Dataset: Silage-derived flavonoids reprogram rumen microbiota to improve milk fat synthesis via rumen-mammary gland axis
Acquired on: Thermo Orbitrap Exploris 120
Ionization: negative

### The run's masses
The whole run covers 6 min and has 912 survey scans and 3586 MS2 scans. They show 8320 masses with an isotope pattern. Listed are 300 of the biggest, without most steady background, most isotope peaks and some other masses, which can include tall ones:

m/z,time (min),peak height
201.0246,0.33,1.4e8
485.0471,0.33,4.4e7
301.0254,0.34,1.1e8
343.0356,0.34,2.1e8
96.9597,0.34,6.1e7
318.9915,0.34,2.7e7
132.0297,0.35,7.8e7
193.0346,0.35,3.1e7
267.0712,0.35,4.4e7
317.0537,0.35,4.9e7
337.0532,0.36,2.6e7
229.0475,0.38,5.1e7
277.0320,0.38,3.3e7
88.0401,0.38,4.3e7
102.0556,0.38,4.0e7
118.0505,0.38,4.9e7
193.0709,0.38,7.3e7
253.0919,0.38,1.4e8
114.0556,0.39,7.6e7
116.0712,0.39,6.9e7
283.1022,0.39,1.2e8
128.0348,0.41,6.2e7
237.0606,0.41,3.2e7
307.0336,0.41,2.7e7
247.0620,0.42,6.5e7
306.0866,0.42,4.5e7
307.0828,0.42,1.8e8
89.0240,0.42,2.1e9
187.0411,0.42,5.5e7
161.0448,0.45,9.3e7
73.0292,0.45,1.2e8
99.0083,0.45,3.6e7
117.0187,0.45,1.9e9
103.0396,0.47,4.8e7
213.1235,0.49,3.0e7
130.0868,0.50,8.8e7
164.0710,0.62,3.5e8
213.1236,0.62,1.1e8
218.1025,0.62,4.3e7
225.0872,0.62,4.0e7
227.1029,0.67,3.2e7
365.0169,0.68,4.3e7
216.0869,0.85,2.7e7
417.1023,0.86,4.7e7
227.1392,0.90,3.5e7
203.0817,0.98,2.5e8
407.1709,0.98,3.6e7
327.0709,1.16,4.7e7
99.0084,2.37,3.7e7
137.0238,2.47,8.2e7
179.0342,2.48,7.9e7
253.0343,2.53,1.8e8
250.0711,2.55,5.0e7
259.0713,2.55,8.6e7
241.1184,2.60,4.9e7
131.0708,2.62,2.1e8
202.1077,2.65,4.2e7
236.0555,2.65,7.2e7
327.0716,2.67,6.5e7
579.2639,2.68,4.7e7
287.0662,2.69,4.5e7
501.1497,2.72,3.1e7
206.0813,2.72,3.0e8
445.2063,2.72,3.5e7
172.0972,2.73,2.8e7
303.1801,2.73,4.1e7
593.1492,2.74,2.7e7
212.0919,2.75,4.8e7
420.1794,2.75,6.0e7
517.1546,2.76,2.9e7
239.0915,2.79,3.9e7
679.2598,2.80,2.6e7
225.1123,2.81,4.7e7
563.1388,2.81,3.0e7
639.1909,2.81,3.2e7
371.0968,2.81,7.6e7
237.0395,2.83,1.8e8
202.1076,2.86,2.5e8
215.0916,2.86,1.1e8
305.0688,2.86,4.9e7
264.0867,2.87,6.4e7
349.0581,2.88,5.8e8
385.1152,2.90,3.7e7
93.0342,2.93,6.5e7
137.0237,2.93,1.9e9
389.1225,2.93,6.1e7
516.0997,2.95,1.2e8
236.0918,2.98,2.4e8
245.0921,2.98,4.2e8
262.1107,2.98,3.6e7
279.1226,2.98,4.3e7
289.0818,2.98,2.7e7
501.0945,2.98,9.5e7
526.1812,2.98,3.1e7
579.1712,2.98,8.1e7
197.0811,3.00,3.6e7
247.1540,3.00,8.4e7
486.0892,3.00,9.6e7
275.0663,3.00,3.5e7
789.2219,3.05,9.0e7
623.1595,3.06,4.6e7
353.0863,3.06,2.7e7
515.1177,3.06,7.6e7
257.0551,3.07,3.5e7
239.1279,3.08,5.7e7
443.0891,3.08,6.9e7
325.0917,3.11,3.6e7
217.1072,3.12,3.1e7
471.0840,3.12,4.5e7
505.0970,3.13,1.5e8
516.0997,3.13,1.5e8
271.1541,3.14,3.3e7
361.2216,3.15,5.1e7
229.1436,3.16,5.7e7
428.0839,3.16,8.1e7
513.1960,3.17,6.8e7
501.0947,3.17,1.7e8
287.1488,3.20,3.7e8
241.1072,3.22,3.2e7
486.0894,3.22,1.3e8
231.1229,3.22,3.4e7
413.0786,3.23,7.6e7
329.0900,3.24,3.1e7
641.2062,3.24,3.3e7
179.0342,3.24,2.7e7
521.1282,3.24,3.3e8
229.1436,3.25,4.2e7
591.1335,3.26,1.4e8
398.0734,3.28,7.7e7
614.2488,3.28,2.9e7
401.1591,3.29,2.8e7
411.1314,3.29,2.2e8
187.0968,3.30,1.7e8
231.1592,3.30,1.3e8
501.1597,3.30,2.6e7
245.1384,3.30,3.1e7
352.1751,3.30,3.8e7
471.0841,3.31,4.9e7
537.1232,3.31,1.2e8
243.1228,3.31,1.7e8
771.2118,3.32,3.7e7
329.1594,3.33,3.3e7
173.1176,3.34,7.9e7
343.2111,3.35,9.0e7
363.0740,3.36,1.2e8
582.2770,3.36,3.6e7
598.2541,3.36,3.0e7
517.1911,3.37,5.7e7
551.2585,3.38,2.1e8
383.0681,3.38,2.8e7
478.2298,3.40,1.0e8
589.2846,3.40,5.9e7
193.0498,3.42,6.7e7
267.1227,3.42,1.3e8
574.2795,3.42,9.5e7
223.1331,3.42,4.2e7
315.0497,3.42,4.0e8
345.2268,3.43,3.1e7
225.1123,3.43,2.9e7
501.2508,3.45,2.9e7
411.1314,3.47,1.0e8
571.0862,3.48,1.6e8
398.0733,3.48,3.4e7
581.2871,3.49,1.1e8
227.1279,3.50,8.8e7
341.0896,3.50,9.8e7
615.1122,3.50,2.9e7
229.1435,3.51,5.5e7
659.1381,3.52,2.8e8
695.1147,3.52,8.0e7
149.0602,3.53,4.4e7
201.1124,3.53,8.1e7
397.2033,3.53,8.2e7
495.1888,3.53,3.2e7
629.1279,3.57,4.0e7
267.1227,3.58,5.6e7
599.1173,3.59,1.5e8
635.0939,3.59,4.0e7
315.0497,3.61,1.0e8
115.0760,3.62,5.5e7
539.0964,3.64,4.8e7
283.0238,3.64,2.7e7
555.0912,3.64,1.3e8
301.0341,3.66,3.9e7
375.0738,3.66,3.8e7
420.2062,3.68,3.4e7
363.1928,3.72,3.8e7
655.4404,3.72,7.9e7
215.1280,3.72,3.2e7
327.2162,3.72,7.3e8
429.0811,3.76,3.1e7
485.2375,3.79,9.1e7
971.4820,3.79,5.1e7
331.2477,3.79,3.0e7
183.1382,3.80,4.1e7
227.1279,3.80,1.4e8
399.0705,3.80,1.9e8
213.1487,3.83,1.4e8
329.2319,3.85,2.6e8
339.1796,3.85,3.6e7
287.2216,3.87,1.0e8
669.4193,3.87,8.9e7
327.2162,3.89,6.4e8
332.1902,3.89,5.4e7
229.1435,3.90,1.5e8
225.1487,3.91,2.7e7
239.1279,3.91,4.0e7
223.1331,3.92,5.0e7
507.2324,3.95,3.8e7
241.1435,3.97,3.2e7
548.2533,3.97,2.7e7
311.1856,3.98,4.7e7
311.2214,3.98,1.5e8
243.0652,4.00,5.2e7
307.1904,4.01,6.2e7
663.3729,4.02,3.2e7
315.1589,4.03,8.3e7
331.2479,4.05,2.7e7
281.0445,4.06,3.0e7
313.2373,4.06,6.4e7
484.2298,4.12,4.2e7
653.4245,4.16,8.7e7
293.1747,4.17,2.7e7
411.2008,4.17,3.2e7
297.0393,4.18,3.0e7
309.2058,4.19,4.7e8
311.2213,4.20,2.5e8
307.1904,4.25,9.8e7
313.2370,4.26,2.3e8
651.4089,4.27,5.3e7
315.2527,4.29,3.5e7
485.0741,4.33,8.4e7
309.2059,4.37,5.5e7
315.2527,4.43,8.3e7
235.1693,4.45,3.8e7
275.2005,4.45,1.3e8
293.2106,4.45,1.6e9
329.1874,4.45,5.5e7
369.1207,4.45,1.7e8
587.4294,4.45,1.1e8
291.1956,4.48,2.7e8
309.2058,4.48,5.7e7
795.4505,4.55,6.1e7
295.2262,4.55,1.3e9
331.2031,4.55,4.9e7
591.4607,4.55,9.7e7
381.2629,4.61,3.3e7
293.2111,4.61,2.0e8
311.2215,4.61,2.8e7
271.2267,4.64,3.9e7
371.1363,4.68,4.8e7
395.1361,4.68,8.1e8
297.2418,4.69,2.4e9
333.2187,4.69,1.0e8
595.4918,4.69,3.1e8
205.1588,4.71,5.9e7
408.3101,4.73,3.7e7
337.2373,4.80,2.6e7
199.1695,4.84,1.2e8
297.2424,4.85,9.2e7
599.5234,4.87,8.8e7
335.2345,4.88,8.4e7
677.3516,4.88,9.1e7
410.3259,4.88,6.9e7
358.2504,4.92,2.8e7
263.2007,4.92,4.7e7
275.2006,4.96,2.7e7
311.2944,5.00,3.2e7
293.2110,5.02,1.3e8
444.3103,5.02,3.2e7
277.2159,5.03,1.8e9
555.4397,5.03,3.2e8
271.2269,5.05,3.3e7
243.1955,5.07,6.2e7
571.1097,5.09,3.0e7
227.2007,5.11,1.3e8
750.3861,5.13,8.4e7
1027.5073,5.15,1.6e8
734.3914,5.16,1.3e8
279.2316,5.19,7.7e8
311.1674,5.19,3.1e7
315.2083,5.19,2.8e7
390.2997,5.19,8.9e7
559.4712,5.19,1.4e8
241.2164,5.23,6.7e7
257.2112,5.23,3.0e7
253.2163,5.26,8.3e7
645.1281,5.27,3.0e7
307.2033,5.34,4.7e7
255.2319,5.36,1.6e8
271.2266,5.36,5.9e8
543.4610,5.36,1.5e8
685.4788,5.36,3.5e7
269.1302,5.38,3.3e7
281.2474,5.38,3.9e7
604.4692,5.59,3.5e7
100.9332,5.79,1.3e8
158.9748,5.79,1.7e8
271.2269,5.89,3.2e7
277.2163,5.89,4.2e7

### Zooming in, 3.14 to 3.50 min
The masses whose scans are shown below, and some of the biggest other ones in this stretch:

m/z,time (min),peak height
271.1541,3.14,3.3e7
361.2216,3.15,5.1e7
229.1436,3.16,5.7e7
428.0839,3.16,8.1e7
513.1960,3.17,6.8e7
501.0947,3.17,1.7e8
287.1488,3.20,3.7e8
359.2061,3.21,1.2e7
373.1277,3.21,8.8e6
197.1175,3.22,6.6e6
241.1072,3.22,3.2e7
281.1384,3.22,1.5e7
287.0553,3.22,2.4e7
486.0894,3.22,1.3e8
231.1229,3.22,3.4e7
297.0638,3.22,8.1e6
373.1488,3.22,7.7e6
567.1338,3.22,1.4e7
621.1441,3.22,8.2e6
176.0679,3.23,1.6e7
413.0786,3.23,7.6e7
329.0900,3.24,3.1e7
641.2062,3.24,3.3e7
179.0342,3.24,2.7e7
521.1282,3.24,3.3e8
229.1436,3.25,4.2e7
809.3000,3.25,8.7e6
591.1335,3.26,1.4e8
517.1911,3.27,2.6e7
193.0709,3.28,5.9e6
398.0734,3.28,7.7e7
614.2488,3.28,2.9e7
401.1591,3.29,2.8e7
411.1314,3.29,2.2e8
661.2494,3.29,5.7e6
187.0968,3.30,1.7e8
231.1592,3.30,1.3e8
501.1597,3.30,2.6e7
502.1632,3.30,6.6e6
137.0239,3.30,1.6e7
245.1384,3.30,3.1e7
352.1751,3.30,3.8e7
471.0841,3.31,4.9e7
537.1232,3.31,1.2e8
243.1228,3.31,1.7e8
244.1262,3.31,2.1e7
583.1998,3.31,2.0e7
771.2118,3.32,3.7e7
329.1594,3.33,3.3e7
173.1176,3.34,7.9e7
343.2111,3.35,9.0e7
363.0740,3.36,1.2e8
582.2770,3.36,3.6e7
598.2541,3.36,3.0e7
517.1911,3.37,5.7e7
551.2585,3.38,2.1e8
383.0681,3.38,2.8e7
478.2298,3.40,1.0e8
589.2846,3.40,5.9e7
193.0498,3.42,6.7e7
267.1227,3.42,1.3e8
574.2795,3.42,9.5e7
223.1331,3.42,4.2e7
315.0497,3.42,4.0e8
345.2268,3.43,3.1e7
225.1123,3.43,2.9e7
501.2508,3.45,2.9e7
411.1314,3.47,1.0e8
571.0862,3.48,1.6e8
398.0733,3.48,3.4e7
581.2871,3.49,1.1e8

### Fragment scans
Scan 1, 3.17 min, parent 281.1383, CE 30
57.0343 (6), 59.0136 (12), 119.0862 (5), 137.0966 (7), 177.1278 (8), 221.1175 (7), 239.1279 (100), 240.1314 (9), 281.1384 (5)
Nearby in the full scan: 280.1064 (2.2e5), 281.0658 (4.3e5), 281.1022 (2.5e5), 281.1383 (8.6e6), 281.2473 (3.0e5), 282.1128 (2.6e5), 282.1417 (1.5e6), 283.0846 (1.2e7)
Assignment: C15H21O5-; most likely C15H22O5 as [M-H]-. No structure assigned. Confidence 0.99.
Assigned peaks: 57.0343: C3H5O-; 59.0136: C2H3O2-; 119.0862: C9H11-; 137.0966: C9H13O-; 177.1278: C12H17O-; 221.1175: C13H17O3-; 239.1279: C13H19O4-; 281.1384: C15H21O5- precursor

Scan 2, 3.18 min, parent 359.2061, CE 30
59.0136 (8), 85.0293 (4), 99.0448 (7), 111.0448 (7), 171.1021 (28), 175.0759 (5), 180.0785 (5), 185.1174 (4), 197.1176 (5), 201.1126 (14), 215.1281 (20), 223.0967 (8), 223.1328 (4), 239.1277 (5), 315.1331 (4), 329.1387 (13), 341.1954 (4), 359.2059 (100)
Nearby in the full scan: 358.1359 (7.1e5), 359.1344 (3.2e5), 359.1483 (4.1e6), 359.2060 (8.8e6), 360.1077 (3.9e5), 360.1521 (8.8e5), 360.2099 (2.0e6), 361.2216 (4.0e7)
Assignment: C18H31O7-; most likely C18H32O7 as [M-H]-. No structure assigned. Confidence 0.93.
Assigned peaks: 59.0136: C2H3O2-; 85.0293: C4H5O2-; 99.0448: C5H7O2-; 111.0448: C6H7O2-; 171.1021: C9H15O3-; 175.0759: C11H11O2-; 180.0785: C10H12O3-•; 185.1174: C10H17O3-; 197.1176: C11H17O3-; 201.1126: C10H17O4-; 215.1281: C11H19O4-; 223.1328: C13H19O3-; 239.1277: C13H19O4-; 341.1954: C18H29O6-; 359.2059: C18H31O7- precursor

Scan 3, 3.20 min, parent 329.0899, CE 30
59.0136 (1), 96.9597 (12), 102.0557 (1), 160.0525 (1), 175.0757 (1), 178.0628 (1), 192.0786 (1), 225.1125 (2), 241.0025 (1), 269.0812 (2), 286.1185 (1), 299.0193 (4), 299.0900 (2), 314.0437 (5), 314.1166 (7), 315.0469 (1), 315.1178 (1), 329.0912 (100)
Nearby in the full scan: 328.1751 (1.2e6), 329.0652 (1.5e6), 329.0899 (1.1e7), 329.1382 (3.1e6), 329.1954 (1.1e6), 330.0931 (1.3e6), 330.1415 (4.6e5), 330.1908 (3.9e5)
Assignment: Composition C11H21O9S-; not identified further. This ion alone may not settle the call.

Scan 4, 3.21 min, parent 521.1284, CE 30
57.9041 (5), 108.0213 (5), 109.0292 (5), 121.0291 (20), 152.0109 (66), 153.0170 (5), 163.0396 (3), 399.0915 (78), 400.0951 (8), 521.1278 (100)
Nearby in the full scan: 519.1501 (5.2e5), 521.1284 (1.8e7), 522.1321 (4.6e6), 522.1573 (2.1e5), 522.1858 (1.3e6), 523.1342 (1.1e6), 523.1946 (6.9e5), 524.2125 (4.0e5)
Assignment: Composition C24H25O13-; not identified further. Confidence 0.99.
Assigned peaks: 109.0292: C6H5O2-; 121.0291: C7H5O2-; 152.0109: C7H4O4-•; 399.0915: C17H19O11-; 521.1278: C24H25O13- precursor

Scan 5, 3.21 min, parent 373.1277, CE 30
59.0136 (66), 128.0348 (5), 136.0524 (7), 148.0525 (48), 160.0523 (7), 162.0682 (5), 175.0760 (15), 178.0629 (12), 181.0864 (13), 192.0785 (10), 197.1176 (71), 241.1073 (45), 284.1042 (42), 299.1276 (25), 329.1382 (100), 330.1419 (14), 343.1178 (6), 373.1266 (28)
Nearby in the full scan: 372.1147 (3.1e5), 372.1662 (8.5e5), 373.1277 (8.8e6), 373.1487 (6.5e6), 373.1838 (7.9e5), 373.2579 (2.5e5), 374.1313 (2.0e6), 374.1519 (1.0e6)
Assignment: C20H21O7-; most likely C20H22O7 as [M-H]-. No structure assigned. Confidence 1.00.
Assigned peaks: 59.0136: C2H3O2-; 148.0525: C9H8O2-•; 175.0760: C11H11O2-; 178.0629: C10H10O3-•; 181.0864: C10H13O3-; 192.0785: C11H12O3-•; 241.1073: C12H17O5-; 284.1042: C17H16O4-•; 299.1276: C18H19O4-; 329.1382: C19H21O5-; 343.1178: C19H19O6-; 373.1266: C20H21O7- precursor
Structure candidates for C20H22O7 [M-H]-, most likely first: lariciresinoic acid, COc1cc(CC2COC(c3ccc(O)c(OC)c3)C2C(=O)O)ccc1O (0.07); isohydroxymatairesinol, COc1cc(CC2C(=O)OC(c3ccc(O)c(OC)c3)C2CO)ccc1O (0.06); other (0.87)

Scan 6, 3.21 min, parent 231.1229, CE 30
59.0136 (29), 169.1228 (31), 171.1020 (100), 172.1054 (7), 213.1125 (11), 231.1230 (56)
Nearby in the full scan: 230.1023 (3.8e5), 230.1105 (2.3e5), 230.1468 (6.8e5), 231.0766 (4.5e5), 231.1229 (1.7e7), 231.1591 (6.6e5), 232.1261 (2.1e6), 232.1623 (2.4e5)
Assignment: Composition C11H19O5-; not identified further. Confidence 1.00.
Assigned peaks: 59.0136: C2H3O2-; 169.1228: C10H17O2-; 171.1020: C9H15O3-; 213.1125: C11H17O4-; 231.1230: C11H19O5- precursor

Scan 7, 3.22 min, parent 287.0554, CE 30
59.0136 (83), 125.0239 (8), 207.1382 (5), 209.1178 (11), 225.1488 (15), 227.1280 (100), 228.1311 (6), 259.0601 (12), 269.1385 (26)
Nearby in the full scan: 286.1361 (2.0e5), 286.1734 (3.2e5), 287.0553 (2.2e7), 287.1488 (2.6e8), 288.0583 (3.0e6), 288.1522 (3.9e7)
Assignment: Small ions: 125.0239 C6H5O3-, 59.0136 C2H3O2-. The spectrum may be mixed.

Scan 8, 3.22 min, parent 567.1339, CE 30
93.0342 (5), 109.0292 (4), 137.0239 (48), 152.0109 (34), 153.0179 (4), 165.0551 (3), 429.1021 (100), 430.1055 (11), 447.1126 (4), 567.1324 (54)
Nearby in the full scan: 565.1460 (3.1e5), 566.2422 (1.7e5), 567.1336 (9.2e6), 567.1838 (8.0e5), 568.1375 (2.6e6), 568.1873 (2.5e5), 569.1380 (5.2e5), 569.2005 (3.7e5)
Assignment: Composition C25H27O15-; not identified further. Confidence 1.00.
Assigned peaks: 93.0342: C6H5O-; 137.0239: C7H5O3-; 152.0109: C7H4O4-•; 429.1021: C18H21O12-; 447.1126: C18H23O13-; 567.1324: C25H27O15- precursor

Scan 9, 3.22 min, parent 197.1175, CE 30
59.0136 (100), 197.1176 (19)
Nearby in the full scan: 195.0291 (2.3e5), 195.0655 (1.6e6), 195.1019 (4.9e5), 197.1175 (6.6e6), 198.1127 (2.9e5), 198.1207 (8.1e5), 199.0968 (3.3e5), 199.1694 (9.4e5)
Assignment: Composition C11H17O3-; not identified further. May be an in-source fragment. Confidence 0.99.
Assigned peaks: 59.0136: C2H3O2-; 197.1176: C11H17O3- precursor

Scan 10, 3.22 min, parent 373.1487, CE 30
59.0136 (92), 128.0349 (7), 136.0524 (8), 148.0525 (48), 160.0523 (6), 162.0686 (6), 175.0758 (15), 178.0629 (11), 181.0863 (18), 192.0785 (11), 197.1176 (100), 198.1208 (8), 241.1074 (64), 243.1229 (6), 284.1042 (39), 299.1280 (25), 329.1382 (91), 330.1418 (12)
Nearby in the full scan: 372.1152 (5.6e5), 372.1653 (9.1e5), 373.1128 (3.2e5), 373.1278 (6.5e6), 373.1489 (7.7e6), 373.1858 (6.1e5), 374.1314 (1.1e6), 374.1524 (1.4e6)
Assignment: Ion formula probably C17H25O9-. This ion alone may not settle the call. Confidence 0.78. The spectrum may be mixed.
Assigned peaks: 59.0136: C2H3O2-; 148.0525: C9H8O2-•; 175.0758: C11H11O2-; 178.0629: C10H10O3-•; 181.0863: C10H13O3-; 192.0785: C11H12O3-•; 197.1176: C11H17O3-; 241.1074: C12H17O5-; 243.1229: C12H19O5-; 284.1042: C17H16O4-•

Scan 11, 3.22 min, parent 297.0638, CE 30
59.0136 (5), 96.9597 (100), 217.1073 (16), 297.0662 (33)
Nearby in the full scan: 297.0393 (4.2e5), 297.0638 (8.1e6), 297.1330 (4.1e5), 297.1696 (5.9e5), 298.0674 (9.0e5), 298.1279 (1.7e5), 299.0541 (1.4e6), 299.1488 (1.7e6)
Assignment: C10H17O8S-; most likely C10H18O8S as [M-H]-. No structure assigned. Confidence 1.00.
Assigned peaks: 59.0136: C2H3O2-; 96.9597: HO4S-; 217.1073: C10H17O5-; 297.0662: C10H17O8S- precursor

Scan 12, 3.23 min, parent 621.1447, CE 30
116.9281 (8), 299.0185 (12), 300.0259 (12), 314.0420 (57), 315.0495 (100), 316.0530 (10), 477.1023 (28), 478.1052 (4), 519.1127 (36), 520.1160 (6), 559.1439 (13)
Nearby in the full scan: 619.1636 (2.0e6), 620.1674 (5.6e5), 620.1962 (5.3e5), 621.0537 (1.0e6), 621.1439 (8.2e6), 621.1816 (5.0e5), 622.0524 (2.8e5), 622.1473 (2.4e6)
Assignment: Tentatively COc1cc(-c2oc3cc(O)cc(O)c3c(=O)c2OC2OC(COC(=O)CC(C)(O)CC(=O)O)C(O)C(O)C2O)ccc1O or a related isomer (C28H30O16, [M-H]-). Confidence 0.52.
Assigned peaks: 300.0259: C15H8O7-•; 314.0420: C16H10O7-•; 315.0495: C16H11O7-; 477.1023: C22H21O12-; 519.1127: C24H23O13-; 559.1439: C27H27O13-

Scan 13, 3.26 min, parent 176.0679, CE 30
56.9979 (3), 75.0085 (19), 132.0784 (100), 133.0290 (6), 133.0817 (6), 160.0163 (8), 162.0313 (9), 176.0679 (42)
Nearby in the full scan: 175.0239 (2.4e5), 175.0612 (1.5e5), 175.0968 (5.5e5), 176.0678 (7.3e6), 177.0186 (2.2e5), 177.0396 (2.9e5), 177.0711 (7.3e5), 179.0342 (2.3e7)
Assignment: Mass differences fit CO2 to 132.0784. Small ions: 75.0085 C2H3O3-.

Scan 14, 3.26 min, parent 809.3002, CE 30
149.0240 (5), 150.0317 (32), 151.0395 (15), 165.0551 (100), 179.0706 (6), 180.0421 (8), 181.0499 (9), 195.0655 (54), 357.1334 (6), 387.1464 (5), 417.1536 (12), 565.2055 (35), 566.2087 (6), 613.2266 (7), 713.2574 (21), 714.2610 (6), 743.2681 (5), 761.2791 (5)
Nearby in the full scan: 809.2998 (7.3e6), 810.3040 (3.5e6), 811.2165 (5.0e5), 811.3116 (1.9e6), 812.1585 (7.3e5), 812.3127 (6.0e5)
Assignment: Tentatively COc1cc(C(O)C(CO)Oc2c(OC)cc(C3OCC4C(c5cc(OC)c(OC(CO)C(O)c6ccc(O)c(OC)c6)c(OC)c5)OCC34)cc2OC)ccc1O or a related isomer (C42H50O16, [M-H]-). Confidence 0.52.
Assigned peaks: 149.0240: C8H5O3-; 150.0317: C8H6O3-•; 151.0395: C8H7O3-; 165.0551: C9H9O3-; 179.0706: C10H11O3-; 181.0499: C9H9O4-; 195.0655: C10H11O4-; 357.1334: C20H21O6-; 417.1536: C22H25O8-; 565.2055: C31H33O10-; 613.2266: C32H37O12-; 713.2574: C40H41O12-; 743.2681: C41H43O13-; 761.2791: C41H45O14-
Structure candidates for C42H50O16 [M-H]-, most likely first: COc1cc(C(O)C(CO)Oc2c(OC)cc(C3OCC4C(c5cc(OC)c(OC(CO)C(O)c6ccc(O)c(OC)c6)c(OC)c5)OCC34)cc2OC)ccc1O (0.17); COc1cc(C(O)C(CO)Oc2ccc(C(O)C(CO)Oc3c(OC)cc(C4OCC5C(c6cc(OC)c(O)c(OC)c6)OCC45)cc3OC)cc2OC)ccc1O (0.08); COc1cc(C(O)C(CO)Oc2c(OC)cc(C3OCC4C(c5cc(OC)c(OC(CO)C(O)c6cccc(O)c6OC)c(OC)c5)OCC34)cc2OC)ccc1O (0.03); other (0.72)

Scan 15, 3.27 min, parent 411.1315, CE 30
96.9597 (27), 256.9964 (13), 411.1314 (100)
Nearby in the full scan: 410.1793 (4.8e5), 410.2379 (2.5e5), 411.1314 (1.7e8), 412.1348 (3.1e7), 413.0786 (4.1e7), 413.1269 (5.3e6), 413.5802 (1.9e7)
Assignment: Ion formula probably C16H27O10S-. Confidence 0.81.
Assigned peaks: 96.9597: HO4S-; 256.9964: C6H9O9S-; 411.1314: C16H27O10S- precursor

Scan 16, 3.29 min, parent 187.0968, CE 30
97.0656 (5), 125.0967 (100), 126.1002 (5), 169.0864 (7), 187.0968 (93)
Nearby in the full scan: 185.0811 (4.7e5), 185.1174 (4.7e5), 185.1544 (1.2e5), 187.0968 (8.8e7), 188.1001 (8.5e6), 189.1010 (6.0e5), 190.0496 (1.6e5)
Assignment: [M-H]-, C9H16O4, O=C(O)CCCCCCCC(=O)O, Azelaic acid [level 2] Stereochemistry is not determined.
Assigned peaks: 97.0656: C6H9O-; 125.0967: C8H13O-; 169.0864: C9H13O3-; 187.0968: C9H15O4- precursor

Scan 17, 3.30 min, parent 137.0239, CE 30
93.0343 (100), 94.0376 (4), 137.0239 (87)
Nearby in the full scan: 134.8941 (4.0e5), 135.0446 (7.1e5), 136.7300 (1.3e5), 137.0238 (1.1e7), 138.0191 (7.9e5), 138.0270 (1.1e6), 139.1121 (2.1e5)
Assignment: C7H5O3-; most likely C7H6O3 as [M-H]-. No structure assigned. Confidence 0.99.
Assigned peaks: 93.0343: C6H5O-; 137.0239: C7H5O3- precursor
Structure candidates for C7H6O3 [M-H]-, most likely first: Salicylic acid, O=C(O)c1ccccc1O (0.15); 3-hydroxybenzoic acid, O=C(O)c1cccc(O)c1 (0.11); 4-Hydroxybenzoic acid, O=C(O)c1ccc(O)cc1 (0.10); other (0.64)

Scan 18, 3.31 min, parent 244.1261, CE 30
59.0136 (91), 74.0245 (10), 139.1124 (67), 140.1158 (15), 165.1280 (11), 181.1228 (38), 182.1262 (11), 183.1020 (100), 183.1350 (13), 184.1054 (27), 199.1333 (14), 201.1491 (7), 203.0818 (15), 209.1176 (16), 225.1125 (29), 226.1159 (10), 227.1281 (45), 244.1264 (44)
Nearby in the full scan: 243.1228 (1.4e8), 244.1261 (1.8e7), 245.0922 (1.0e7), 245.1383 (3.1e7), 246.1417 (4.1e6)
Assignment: Composition C12H19O5-; not identified further. What was isolated is the M+1 isotope of that ion. Confidence 0.98.

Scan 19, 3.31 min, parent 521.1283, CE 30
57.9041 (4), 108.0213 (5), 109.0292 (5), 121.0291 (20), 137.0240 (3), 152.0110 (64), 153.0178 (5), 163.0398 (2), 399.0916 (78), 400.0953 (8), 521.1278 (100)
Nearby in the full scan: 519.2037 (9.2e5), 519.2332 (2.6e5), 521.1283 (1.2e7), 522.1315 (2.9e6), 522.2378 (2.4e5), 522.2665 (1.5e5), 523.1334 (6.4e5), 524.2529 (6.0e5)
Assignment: Composition C24H25O13-; not identified further. Confidence 0.99.
Assigned peaks: 109.0292: C6H5O2-; 121.0291: C7H5O2-; 152.0110: C7H4O4-•; 153.0178: C7H5O4-; 399.0916: C17H19O11-; 521.1278: C24H25O13- precursor

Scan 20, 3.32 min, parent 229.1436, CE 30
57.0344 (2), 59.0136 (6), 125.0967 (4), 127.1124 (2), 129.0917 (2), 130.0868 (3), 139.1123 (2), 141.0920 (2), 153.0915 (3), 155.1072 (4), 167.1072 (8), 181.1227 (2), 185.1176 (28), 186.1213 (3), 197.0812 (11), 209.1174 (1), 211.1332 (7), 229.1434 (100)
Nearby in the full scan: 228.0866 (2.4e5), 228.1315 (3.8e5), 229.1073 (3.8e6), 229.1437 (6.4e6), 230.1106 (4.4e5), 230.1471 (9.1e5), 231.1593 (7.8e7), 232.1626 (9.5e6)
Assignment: Composition C12H21O4-; not identified further. Confidence 0.99.
Assigned peaks: 57.0344: C3H5O-; 59.0136: C2H3O2-; 125.0967: C8H13O-; 127.1124: C8H15O-; 129.0917: C7H13O2-; 139.1123: C9H15O-; 141.0920: C8H13O2-; 153.0915: C9H13O2-; 155.1072: C9H15O2-; 167.1072: C10H15O2-; 181.1227: C11H17O2-; 185.1176: C10H17O3-; 211.1332: C12H19O3-; 229.1434: C12H21O4- precursor

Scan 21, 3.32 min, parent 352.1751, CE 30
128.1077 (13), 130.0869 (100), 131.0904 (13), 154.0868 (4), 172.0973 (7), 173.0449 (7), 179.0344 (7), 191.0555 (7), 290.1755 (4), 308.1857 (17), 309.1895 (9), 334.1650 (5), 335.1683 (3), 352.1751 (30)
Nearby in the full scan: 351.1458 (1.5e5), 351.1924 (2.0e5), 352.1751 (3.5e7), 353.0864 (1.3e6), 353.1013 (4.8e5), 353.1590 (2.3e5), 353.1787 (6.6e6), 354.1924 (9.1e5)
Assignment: Tentatively CCC(C)C(NC(=O)CC1CCC(=O)C1CC=CCC(=O)O)C(=O)O or a related isomer (C18H27NO6, [M-H]-). Confidence 0.51.
Assigned peaks: 128.1077: C7H14NO-; 130.0869: C6H12NO2-; 172.0973: C8H14NO3-; 173.0449: C7H9O5-; 179.0344: C9H7O4-; 191.0555: C7H11O6-; 308.1857: C17H26NO4-; 334.1650: C18H24NO5-; 352.1751: C18H26NO6- precursor
Structure candidates for C18H27NO6 [M-H]-, most likely first: CCC(C)C(NC(=O)CC1CCC(=O)C1CC=CCC(=O)O)C(=O)O (0.37); other (0.63)

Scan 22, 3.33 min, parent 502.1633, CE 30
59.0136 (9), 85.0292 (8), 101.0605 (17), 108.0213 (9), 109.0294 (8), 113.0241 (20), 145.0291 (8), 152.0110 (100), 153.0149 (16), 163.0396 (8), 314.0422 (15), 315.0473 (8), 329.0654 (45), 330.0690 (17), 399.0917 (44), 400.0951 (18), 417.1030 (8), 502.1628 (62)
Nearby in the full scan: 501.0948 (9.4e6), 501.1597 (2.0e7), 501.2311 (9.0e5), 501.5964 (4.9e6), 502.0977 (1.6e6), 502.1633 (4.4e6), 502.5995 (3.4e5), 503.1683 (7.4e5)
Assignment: C22H29O13-; most likely C22H30O13 as [M-H]-. No structure assigned. What was isolated is the M+1 isotope of that ion. Confidence 0.87. The spectrum may be mixed.

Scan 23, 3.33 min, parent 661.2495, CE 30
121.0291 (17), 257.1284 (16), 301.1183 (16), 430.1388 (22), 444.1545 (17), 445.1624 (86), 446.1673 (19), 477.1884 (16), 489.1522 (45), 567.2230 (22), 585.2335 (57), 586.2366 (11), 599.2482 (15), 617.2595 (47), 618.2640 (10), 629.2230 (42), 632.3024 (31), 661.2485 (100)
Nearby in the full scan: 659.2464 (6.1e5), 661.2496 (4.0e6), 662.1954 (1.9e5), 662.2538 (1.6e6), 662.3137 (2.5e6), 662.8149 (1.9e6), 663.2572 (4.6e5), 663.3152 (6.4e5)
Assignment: C34H37N4O10-; most likely C34H38N4O10 as [M-H]-. No structure assigned. Confidence 0.82.
Assigned peaks: 121.0291: C7H5O2-; 257.1284: C15H17N2O2-; 301.1183: C16H17N2O4-; 430.1388: C24H20N3O5-; 444.1545: C25H22N3O5-; 445.1624: C25H23N3O5-•; 477.1884: C26H27N3O6-•; 489.1522: C26H23N3O7-•; 585.2335: C32H33N4O7-; 599.2482: C33H35N4O7-; 617.2595: C33H37N4O8-; 629.2230: C33H33N4O9-; 661.2485: C34H37N4O10- precursor
Structure candidates for C34H38N4O10 [M-H]-, most likely first: COC(=O)C1C(=O)c2c([nH]c(Cc3[nH]c(C=O)c(C)c3CCO)c2C)C1=C1N=C(C=C2C=C(C(O)CO)C(=O)N2)C(C)C1CCC(=O)O (in silico) (0.17); other (0.83)

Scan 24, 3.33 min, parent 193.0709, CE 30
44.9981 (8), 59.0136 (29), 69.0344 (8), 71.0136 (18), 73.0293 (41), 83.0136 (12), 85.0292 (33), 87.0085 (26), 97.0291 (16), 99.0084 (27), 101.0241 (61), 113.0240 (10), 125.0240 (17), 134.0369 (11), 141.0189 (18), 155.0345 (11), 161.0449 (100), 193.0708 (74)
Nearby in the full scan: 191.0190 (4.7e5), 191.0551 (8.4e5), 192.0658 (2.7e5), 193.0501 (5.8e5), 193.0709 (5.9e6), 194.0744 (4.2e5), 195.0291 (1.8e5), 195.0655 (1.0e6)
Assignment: Formula C7H14O6, ion [M-H]-. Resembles Quebrachitol (COC1C(O)C(O)C(O)C(O)C1O) but not peak for peak; possibly an isomer. A positional isomer or stereoisomer could give the same spectrum.
Assigned peaks: 59.0136: C2H3O2-; 69.0344: C4H5O-; 71.0136: C3H3O2-; 73.0293: C3H5O2-; 83.0136: C4H3O2-; 85.0292: C4H5O2-; 87.0085: C3H3O3-; 97.0291: C5H5O2-; 99.0084: C4H3O3-; 101.0241: C4H5O3-; 113.0240: C5H5O3-; 125.0240: C6H5O3-; 141.0189: C6H5O4-; 161.0449: C6H9O5-; 193.0708: C7H13O6- precursor

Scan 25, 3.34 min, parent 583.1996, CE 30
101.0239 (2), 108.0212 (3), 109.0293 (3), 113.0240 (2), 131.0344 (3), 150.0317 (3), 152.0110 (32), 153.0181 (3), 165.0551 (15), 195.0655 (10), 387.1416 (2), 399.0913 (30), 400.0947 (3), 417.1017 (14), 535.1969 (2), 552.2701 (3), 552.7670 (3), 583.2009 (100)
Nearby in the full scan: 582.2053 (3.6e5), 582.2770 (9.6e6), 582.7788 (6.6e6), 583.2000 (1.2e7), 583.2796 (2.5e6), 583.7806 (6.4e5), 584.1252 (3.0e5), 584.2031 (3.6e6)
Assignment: Small ions: 131.0344 C5H7O4-, 113.0240 C5H5O3-, 109.0293 C6H5O2-, 101.0239 C4H5O3-. Formula candidates: C32H31N4O5S- 0.11.

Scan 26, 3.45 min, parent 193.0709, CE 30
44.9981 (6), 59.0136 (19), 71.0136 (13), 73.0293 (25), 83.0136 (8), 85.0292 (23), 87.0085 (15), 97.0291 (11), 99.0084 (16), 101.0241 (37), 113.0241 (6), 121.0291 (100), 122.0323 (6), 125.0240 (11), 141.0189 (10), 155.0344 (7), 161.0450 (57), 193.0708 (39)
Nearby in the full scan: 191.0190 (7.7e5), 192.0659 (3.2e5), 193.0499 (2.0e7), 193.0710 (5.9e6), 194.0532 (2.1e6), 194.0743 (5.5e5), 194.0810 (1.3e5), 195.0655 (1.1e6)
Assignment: [M-H]- of C7H14O6; probably Quebrachitol, COC1C(O)C(O)C(O)C(O)C1O or a near isomer. Confidence 0.78. The spectrum may be mixed.
Assigned peaks: 44.9981: CHO2-; 59.0136: C2H3O2-; 71.0136: C3H3O2-; 73.0293: C3H5O2-; 83.0136: C4H3O2-; 85.0292: C4H5O2-; 87.0085: C3H3O3-; 97.0291: C5H5O2-; 99.0084: C4H3O3-; 101.0241: C4H5O3-; 113.0241: C5H5O3-; 121.0291: C7H5O2-; 125.0240: C6H5O3-; 141.0189: C6H5O4-; 161.0450: C6H9O5-; 193.0708: C7H13O6- precursor
Structure candidates for C7H14O6 [M-H]-, most likely first: Quebrachitol, COC1C(O)C(O)C(O)C(O)C1O (0.32); other (0.68)

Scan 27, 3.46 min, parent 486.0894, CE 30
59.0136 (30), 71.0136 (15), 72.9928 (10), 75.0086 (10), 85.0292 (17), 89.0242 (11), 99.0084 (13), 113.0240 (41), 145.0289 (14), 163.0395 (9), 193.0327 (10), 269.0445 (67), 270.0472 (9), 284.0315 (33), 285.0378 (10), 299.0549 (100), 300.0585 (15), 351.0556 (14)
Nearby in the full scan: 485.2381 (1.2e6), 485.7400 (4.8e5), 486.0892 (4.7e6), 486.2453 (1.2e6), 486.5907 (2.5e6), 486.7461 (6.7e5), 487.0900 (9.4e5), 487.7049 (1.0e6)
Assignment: Small ions: 113.0240 C5H5O3-, 99.0084 C4H3O3-, 89.0242 C3H5O3-, 85.0292 C4H5O2-, 75.0086 C2H3O3-, 72.9928 C2HO3-, 71.0136 C3H3O2-, 59.0136 C2H3O2-. The spectrum may be mixed.

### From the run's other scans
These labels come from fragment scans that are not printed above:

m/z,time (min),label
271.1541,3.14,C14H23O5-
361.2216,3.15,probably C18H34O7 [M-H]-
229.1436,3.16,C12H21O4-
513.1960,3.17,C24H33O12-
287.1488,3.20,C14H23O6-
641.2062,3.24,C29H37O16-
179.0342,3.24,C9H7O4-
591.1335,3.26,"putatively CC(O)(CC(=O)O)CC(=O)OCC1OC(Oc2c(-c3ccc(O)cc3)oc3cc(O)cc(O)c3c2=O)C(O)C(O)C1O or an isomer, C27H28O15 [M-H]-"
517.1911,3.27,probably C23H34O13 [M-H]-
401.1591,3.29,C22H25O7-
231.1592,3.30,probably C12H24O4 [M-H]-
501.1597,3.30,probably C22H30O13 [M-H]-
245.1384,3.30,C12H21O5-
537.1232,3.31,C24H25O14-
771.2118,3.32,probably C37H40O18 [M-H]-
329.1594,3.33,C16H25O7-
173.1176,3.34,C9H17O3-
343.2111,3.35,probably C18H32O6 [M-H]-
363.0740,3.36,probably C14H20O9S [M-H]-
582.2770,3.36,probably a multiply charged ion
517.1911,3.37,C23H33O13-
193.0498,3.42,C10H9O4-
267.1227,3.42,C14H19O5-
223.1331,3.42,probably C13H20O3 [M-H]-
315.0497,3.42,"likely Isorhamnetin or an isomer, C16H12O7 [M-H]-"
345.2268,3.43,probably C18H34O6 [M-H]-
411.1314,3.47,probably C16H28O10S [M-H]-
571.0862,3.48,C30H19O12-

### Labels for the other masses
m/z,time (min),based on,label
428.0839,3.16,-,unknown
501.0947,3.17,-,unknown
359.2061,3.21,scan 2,probably C18H32O7 [M-H]-
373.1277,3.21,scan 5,probably C20H22O7 [M-H]-
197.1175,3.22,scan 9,C11H17O3-
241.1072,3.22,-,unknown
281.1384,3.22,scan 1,probably C15H22O5 [M-H]-
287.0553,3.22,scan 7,unknown
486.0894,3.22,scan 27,unknown
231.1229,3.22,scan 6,C11H19O5-
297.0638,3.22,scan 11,probably C10H18O8S [M-H]-
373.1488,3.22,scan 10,tentatively C17H25O9- (the spectrum may be mixed)
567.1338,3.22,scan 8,C25H27O15-
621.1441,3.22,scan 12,"tentatively COc1cc(-c2oc3cc(O)cc(O)c3c(=O)c2OC2OC(COC(=O)CC(C)(O)CC(=O)O)C(O)C(O)C2O)ccc1O or an isomer, C28H30O16 [M-H]-"
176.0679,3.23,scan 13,unknown
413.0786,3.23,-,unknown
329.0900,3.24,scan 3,probably C11H21O9S-
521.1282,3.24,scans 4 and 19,C24H25O13-
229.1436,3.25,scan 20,C12H21O4-
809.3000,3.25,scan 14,"tentatively COc1cc(C(O)C(CO)Oc2c(OC)cc(C3OCC4C(c5cc(OC)c(OC(CO)C(O)c6ccc(O)c(OC)c6)c(OC)c5)OCC34)cc2OC)ccc1O or an isomer, C42H50O16 [M-H]-"
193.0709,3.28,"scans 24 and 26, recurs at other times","likely Quebrachitol or an isomer, C7H14O6 [M-H]- (the spectrum may be mixed) (perhaps background, or a peak's tail)"
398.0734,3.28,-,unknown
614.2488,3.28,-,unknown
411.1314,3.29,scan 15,tentatively C16H27O10S-
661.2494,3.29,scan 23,probably C34H38N4O10 [M-H]-
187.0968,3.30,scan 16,"putatively Azelaic acid, C9H16O4 [M-H]-"
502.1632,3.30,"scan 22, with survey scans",probably an isotope peak of 501.1597
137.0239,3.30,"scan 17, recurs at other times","probably C7H6O3 [M-H]- (perhaps background, or a peak's tail)"
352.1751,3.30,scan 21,"tentatively CCC(C)C(NC(=O)CC1CCC(=O)C1CC=CCC(=O)O)C(=O)O or an isomer, C18H27NO6 [M-H]-"
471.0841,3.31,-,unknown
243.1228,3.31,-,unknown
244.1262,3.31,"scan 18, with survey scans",probably an isotope peak of 243.1228
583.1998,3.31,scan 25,unknown
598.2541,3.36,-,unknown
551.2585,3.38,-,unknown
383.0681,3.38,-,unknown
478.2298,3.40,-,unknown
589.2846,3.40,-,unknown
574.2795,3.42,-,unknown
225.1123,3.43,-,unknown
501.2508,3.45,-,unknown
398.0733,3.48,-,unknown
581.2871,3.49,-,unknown